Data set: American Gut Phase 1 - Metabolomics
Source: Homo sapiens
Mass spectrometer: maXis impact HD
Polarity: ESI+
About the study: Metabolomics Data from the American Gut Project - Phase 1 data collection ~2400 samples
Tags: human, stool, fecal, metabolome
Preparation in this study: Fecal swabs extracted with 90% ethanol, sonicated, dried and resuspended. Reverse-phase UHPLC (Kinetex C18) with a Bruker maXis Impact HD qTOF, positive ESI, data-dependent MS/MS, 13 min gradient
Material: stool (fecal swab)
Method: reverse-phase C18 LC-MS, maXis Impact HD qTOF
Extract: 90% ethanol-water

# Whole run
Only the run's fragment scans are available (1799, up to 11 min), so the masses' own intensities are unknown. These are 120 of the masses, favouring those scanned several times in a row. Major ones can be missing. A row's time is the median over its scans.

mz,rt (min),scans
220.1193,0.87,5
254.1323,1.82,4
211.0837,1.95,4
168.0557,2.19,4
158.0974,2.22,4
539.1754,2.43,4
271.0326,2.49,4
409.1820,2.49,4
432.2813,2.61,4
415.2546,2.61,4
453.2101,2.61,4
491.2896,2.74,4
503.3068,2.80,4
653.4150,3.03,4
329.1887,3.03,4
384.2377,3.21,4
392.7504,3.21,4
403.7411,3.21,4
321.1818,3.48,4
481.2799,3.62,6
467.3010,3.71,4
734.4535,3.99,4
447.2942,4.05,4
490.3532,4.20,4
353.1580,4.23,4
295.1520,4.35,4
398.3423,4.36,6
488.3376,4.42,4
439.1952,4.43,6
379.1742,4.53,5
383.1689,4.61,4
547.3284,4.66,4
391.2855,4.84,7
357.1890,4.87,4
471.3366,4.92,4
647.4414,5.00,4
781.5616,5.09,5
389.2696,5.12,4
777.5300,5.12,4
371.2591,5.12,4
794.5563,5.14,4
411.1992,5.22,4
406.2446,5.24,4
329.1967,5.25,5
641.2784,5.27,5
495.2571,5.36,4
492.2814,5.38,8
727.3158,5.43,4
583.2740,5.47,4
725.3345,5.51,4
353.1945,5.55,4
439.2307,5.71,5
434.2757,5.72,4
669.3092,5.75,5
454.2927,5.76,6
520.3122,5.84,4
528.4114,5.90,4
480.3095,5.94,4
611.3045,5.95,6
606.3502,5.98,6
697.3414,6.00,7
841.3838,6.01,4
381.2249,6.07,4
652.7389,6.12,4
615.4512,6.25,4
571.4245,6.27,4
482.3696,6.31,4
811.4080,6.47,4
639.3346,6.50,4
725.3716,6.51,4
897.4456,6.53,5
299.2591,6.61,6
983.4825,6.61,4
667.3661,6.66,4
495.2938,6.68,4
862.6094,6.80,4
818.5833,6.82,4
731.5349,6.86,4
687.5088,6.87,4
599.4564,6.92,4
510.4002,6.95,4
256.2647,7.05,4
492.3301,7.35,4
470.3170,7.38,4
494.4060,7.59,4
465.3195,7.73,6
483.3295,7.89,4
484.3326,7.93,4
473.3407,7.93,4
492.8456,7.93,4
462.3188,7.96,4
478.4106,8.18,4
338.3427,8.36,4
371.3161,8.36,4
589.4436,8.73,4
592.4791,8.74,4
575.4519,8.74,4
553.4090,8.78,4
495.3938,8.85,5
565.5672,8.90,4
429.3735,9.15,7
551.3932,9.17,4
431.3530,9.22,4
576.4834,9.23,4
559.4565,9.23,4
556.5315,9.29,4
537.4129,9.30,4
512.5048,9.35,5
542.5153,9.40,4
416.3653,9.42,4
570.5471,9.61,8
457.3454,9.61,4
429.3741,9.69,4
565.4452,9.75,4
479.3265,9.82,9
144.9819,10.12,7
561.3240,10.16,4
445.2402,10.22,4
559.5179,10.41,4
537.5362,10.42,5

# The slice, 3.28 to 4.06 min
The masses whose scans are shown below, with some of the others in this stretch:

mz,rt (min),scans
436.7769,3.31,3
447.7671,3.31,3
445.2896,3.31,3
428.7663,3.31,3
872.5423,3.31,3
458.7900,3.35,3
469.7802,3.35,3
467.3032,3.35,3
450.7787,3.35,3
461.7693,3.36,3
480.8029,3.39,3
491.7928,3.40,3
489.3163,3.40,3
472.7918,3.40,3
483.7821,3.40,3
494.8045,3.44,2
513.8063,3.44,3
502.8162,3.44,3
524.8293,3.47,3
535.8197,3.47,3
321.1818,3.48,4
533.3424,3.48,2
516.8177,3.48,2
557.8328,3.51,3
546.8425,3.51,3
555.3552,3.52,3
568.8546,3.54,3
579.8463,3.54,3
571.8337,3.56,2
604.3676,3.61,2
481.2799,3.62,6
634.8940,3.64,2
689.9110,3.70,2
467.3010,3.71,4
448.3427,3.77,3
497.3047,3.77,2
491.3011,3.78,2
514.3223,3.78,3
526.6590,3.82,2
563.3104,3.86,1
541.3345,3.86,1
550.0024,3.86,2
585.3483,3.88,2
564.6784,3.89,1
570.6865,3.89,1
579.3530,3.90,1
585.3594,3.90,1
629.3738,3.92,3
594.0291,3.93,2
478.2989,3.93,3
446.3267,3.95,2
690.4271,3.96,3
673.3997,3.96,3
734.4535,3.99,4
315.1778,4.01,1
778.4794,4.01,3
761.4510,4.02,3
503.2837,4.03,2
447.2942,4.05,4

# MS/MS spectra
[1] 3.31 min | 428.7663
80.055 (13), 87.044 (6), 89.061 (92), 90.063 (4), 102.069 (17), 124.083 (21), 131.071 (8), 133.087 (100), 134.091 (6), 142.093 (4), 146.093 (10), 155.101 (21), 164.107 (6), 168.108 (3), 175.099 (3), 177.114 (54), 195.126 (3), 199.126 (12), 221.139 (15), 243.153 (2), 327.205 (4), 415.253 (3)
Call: Small ions: 131.071 C6H11O3+, 87.044 C4H7O2+. No formula scored well. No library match.

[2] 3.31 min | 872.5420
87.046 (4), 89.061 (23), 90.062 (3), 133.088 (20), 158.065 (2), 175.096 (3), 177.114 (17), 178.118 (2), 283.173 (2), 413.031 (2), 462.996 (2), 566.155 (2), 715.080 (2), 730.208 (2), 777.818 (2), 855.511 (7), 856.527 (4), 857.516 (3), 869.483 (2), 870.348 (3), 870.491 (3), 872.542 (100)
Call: Ion formula probably C38H82NO20+.

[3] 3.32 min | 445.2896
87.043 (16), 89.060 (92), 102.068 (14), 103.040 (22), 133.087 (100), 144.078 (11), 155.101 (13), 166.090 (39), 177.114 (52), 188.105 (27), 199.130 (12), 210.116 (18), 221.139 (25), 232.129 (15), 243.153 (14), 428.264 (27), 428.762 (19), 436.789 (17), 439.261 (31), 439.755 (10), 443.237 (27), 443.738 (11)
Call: Losses from the precursor: NH3 to 428.264. Small ions: 89.060 C4H9O2+, 87.043 C4H7O2+. No formula scored well. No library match.

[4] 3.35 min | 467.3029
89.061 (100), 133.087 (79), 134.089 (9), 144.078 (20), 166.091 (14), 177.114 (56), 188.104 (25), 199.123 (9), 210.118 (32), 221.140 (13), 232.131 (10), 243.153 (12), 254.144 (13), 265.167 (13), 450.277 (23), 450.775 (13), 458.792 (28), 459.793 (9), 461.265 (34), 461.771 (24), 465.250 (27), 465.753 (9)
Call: Ion formula probably C26H43O7+. This scan alone may not settle the call.

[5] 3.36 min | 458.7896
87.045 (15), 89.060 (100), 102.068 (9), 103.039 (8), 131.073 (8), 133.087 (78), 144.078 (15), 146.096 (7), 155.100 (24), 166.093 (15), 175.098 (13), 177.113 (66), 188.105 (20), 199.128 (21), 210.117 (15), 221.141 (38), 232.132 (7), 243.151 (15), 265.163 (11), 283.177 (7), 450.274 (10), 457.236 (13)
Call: Small ions: 146.096 C10H12N+, 103.039 C4H7O3+, 89.060 C4H9O2+. No formula scored well. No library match.

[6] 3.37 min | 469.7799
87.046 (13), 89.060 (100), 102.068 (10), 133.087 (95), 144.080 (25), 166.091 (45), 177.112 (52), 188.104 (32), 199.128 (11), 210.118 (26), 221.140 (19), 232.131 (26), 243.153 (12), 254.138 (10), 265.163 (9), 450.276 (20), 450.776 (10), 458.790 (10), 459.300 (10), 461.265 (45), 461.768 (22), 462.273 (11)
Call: Small ions: 144.080 C10H10N+, 89.060 C4H9O2+. No formula scored well. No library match.

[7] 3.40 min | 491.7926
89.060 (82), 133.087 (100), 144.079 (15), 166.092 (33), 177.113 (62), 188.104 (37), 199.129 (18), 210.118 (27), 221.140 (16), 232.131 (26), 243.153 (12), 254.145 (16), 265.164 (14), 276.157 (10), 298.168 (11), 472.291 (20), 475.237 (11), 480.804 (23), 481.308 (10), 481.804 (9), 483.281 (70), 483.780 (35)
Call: Small ions: 89.060 C4H9O2+. No formula scored well. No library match.

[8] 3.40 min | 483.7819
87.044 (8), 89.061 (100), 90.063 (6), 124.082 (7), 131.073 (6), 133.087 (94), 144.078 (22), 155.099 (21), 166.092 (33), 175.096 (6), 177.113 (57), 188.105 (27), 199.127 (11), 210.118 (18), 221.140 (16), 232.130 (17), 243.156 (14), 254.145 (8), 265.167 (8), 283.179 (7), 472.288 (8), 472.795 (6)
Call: Small ions: 87.044 C4H7O2+. No formula scored well. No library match.

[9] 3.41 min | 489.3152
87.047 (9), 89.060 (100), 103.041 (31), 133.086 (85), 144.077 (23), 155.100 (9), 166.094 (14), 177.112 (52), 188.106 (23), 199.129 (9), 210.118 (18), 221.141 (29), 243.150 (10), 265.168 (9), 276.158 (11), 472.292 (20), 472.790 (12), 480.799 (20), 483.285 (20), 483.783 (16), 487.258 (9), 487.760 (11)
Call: Small ions: 89.060 C4H9O2+. Formula candidates: C24H45N2O8+ 0.46. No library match.

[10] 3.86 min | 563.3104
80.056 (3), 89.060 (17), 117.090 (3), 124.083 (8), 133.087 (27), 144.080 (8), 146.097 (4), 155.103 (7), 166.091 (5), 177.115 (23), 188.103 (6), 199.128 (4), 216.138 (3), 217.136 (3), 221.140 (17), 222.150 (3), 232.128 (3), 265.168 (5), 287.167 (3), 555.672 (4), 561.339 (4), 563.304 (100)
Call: Small ions: 146.097 C10H12N+, 144.080 C10H10N+, 89.060 C4H9O2+. No formula scored well. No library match.

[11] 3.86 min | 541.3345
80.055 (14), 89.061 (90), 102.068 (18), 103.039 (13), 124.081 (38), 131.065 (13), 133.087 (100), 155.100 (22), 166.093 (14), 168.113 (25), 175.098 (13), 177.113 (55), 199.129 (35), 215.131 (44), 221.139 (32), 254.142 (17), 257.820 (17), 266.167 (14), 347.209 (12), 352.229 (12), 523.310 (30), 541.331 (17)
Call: Small ions: 103.039 C4H7O3+. No formula scored well. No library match.

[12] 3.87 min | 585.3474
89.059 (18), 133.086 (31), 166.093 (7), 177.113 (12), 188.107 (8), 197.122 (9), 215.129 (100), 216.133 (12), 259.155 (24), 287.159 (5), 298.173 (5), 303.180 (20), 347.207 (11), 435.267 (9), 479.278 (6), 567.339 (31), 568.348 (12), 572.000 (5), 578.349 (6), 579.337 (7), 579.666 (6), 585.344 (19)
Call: Ion formula probably C27H53O13+. This scan alone may not settle the call.
Ranked candidates for C27H52O13 [M+H]+: C#CCOCCOCCOCCOCCOCCOCCOCCOCCOCCOCCOCCOCCO (24%); not listed (76%)
Fragment ions: 89.059 C4H9O2+; 177.113 C8H17O4+; 259.155 C13H23O5+; 303.180 C15H27O6+; 347.207 C17H31O7+; 567.339 C27H51O12+ loss of H2O; 585.344 C27H53O13+ precursor

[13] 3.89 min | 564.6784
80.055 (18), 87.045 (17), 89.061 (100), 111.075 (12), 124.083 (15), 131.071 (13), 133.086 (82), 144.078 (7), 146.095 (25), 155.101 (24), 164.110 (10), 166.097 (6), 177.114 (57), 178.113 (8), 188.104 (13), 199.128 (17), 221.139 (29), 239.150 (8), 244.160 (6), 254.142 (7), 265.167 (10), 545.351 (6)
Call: Small ions: 87.045 C4H7O2+. No formula scored well. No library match.

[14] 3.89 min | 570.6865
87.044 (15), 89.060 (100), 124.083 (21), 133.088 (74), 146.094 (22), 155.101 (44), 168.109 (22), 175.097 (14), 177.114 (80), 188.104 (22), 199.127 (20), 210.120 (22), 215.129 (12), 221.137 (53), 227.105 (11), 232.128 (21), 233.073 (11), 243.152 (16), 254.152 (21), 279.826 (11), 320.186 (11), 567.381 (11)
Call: Small ions: 89.060 C4H9O2+, 87.044 C4H7O2+. No formula scored well. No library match.

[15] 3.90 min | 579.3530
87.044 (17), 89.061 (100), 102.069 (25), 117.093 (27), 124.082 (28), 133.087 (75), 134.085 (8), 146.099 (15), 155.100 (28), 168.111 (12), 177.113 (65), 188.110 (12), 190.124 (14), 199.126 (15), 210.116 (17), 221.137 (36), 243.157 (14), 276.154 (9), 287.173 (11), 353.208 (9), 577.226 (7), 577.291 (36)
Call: Ion formula probably C32H51O9+. This scan alone may not settle the call. Some main peaks are unassigned, so the spectrum may be mixed.

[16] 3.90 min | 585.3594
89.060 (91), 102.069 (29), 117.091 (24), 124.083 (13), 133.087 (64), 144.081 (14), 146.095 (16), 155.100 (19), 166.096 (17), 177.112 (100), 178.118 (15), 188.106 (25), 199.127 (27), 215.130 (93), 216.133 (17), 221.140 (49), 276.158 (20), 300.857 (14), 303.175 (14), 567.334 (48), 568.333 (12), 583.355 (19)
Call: Losses from the precursor: NH3 to 568.333. Small ions: 144.081 C10H10N+, 117.091 C6H13O2+, 89.060 C4H9O2+. No formula scored well. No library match.

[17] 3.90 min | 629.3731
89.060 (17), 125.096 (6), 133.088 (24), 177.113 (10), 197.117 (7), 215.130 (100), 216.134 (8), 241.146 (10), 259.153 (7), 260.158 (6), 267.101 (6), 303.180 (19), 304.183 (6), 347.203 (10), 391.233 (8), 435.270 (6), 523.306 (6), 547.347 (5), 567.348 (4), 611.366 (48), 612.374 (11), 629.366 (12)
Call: C29H57O14+; most likely C29H56O14 as [M+H]+. No structure assigned.

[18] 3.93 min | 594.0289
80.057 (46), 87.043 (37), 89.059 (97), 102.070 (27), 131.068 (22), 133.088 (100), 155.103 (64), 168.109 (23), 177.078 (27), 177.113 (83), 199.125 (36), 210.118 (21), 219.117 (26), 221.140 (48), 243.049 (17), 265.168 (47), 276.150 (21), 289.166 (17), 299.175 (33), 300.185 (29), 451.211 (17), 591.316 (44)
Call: Small ions: 89.059 C4H9O2+, 87.043 C4H7O2+. No formula scored well. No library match.

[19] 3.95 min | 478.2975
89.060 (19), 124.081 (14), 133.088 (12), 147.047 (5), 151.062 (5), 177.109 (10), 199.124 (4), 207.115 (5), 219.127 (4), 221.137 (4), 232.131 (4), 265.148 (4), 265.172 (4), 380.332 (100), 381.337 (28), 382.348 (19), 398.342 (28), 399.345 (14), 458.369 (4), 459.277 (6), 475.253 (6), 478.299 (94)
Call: Ion formula probably C27H44NO4S+.
Fragment ions: 147.047 C6H11O2S+; 380.332 C27H42N+ loss of H2O4S; 382.348 C27H44N+ loss of O4S; 398.342 C27H44NO+ loss of SO3; 478.299 C27H44NO4S+ precursor

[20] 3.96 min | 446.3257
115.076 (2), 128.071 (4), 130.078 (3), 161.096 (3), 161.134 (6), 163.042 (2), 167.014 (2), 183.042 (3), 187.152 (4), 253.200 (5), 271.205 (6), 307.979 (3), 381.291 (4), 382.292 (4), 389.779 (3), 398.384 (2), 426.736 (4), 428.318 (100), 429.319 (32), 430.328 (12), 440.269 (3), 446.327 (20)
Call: The ion is C27H44NO4+. This scan alone may not settle the call.

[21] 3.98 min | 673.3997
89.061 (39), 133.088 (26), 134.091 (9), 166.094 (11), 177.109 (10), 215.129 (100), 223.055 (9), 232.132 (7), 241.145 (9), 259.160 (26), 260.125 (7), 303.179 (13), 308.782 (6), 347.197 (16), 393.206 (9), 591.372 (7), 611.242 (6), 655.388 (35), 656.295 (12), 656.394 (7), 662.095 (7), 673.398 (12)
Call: Ion formula probably C31H61O15+. This scan alone may not settle the call.
Fragment ions: 215.129 C11H19O4+; 303.179 C15H27O6+; 591.372 C30H55O11+; 655.388 C31H59O14+ loss of H2O; 673.398 C31H61O15+ precursor

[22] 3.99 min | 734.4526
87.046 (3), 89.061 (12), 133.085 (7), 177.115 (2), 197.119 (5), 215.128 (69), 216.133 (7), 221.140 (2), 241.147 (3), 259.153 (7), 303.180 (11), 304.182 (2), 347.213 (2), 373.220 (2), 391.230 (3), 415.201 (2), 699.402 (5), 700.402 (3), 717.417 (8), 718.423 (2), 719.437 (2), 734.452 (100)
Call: C33H68NO16+; most likely C33H64O16 as [M+NH4]+. No structure assigned.
Fragment ions: 215.128 C11H19O4+; 259.153 C13H23O5+; 303.180 C15H27O6+; 734.452 C33H68NO16+ precursor

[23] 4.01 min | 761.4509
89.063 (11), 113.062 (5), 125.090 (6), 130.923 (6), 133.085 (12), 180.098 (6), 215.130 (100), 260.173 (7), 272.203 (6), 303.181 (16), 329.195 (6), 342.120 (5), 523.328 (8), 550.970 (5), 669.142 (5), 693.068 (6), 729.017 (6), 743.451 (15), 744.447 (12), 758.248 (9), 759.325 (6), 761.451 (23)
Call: Ion formula probably C35H69O17+. This scan alone may not settle the call.

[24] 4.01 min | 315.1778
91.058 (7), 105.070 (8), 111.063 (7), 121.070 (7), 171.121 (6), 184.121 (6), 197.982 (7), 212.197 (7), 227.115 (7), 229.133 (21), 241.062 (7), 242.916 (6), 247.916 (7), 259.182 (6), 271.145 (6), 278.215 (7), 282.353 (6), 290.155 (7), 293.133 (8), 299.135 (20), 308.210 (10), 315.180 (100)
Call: Small ions: 105.070 C8H9+. No formula scored well. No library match.

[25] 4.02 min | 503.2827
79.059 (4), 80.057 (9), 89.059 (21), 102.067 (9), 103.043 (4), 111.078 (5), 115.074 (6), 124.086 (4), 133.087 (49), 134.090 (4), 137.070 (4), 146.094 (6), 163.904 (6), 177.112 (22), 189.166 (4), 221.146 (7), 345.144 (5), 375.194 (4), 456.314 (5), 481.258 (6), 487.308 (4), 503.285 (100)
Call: Ion formula probably C23H44NaO10+. Another ion of the same compound would help confirm this.

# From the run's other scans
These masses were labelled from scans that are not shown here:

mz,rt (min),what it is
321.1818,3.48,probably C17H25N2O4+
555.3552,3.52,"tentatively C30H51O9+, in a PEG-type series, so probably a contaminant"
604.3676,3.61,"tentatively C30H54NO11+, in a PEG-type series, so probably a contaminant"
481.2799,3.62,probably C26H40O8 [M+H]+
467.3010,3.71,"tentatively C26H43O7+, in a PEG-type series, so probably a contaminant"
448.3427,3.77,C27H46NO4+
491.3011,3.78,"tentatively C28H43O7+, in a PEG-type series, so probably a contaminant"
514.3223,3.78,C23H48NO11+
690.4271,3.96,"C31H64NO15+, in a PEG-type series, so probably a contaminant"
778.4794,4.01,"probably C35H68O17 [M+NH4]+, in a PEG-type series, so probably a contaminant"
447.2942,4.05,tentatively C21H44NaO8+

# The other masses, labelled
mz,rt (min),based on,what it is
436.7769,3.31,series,"likely a PEG-type polymer or detergent, in a series 44.026 Da apart in neutral mass"
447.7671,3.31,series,"likely a PEG-type polymer or detergent, in a series 44.026 Da apart in neutral mass"
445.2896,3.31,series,"likely a PEG-type polymer or detergent, in a series 44.026 Da apart in neutral mass"
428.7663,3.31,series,"likely a PEG-type polymer or detergent, in a series 44.026 Da apart in neutral mass"
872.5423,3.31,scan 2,tentatively C38H82NO20+
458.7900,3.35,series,"likely a PEG-type polymer or detergent, in a series 44.026 Da apart in neutral mass"
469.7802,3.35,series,"likely a PEG-type polymer or detergent, in a series 44.026 Da apart in neutral mass"
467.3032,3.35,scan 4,"tentatively C26H43O7+, in a PEG-type series, so probably a contaminant"
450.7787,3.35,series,"likely a PEG-type polymer or detergent, in a series 44.026 Da apart in neutral mass"
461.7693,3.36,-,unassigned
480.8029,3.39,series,"likely a PEG-type polymer or detergent, in a series 44.026 Da apart in neutral mass"
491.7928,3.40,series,"likely a PEG-type polymer or detergent, in a series 44.026 Da apart in neutral mass"
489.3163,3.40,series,"likely a PEG-type polymer or detergent, in a series 44.026 Da apart in neutral mass"
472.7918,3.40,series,"likely a PEG-type polymer or detergent, in a series 44.026 Da apart in neutral mass"
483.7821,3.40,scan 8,unassigned
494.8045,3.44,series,"likely a PEG-type polymer or detergent, in a series 44.026 Da apart in neutral mass"
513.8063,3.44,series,"likely a PEG-type polymer or detergent, in a series 44.026 Da apart in neutral mass"
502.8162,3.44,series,"likely a PEG-type polymer or detergent, in a series 44.026 Da apart in neutral mass"
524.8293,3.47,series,"likely a PEG-type polymer or detergent, in a series 44.026 Da apart in neutral mass"
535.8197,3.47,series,"likely a PEG-type polymer or detergent, in a series 44.026 Da apart in neutral mass"
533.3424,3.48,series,"likely a PEG-type polymer or detergent, in a series 44.026 Da apart in neutral mass"
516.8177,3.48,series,"likely a PEG-type polymer or detergent, in a series 44.026 Da apart in neutral mass"
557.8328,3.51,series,"likely a PEG-type polymer or detergent, in a series 44.026 Da apart in neutral mass"
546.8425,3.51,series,"likely a PEG-type polymer or detergent, in a series 44.026 Da apart in neutral mass"
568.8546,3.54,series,"likely a PEG-type polymer or detergent, in a series 44.026 Da apart in neutral mass"
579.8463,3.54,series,"likely a PEG-type polymer or detergent, in a series 44.026 Da apart in neutral mass"
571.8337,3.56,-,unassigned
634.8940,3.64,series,"likely a PEG-type polymer or detergent, in a series 44.026 Da apart in neutral mass"
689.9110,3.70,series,"likely a PEG-type polymer or detergent, in a series 44.026 Da apart in neutral mass"
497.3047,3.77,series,"likely a PEG-type polymer or detergent, in a series 44.026 Da apart in neutral mass"
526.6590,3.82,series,"likely a PEG-type polymer or detergent, in a series 44.026 Da apart in neutral mass"
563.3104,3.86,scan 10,unassigned
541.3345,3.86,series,"likely a PEG-type polymer or detergent, in a series 44.026 Da apart in neutral mass"
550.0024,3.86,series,"likely a PEG-type polymer or detergent, in a series 44.026 Da apart in neutral mass"
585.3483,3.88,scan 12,tentatively C27H53O13+
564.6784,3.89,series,"likely a PEG-type polymer or detergent, in a series 44.026 Da apart in neutral mass"
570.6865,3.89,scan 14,unassigned
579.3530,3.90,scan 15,"tentatively C32H51O9+ (the spectrum may be mixed), in a PEG-type series, so probably a contaminant"
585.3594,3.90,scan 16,unassigned
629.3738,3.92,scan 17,probably C29H56O14 [M+H]+
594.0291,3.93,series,"likely a PEG-type polymer or detergent, in a series 44.026 Da apart in neutral mass"
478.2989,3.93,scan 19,tentatively C27H44NO4S+
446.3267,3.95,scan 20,probably C27H44NO4+
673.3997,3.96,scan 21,tentatively C31H61O15+
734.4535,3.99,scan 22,"probably C33H64O16 [M+NH4]+, in a PEG-type series, so probably a contaminant"
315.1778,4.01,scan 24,unassigned
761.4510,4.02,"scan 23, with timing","probably [M+H]+ of the molecule that gives 778.4794 (C35H68O17), in a PEG-type series, so probably a contaminant"
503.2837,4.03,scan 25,tentatively C23H44NaO10+

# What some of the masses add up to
- At 4.01 min, 2 masses probably come from one molecule, C35H68O17, in a PEG-type series, so probably a contaminant: 778.4794 [M+NH4]+ and 761.4510 [M+H]+.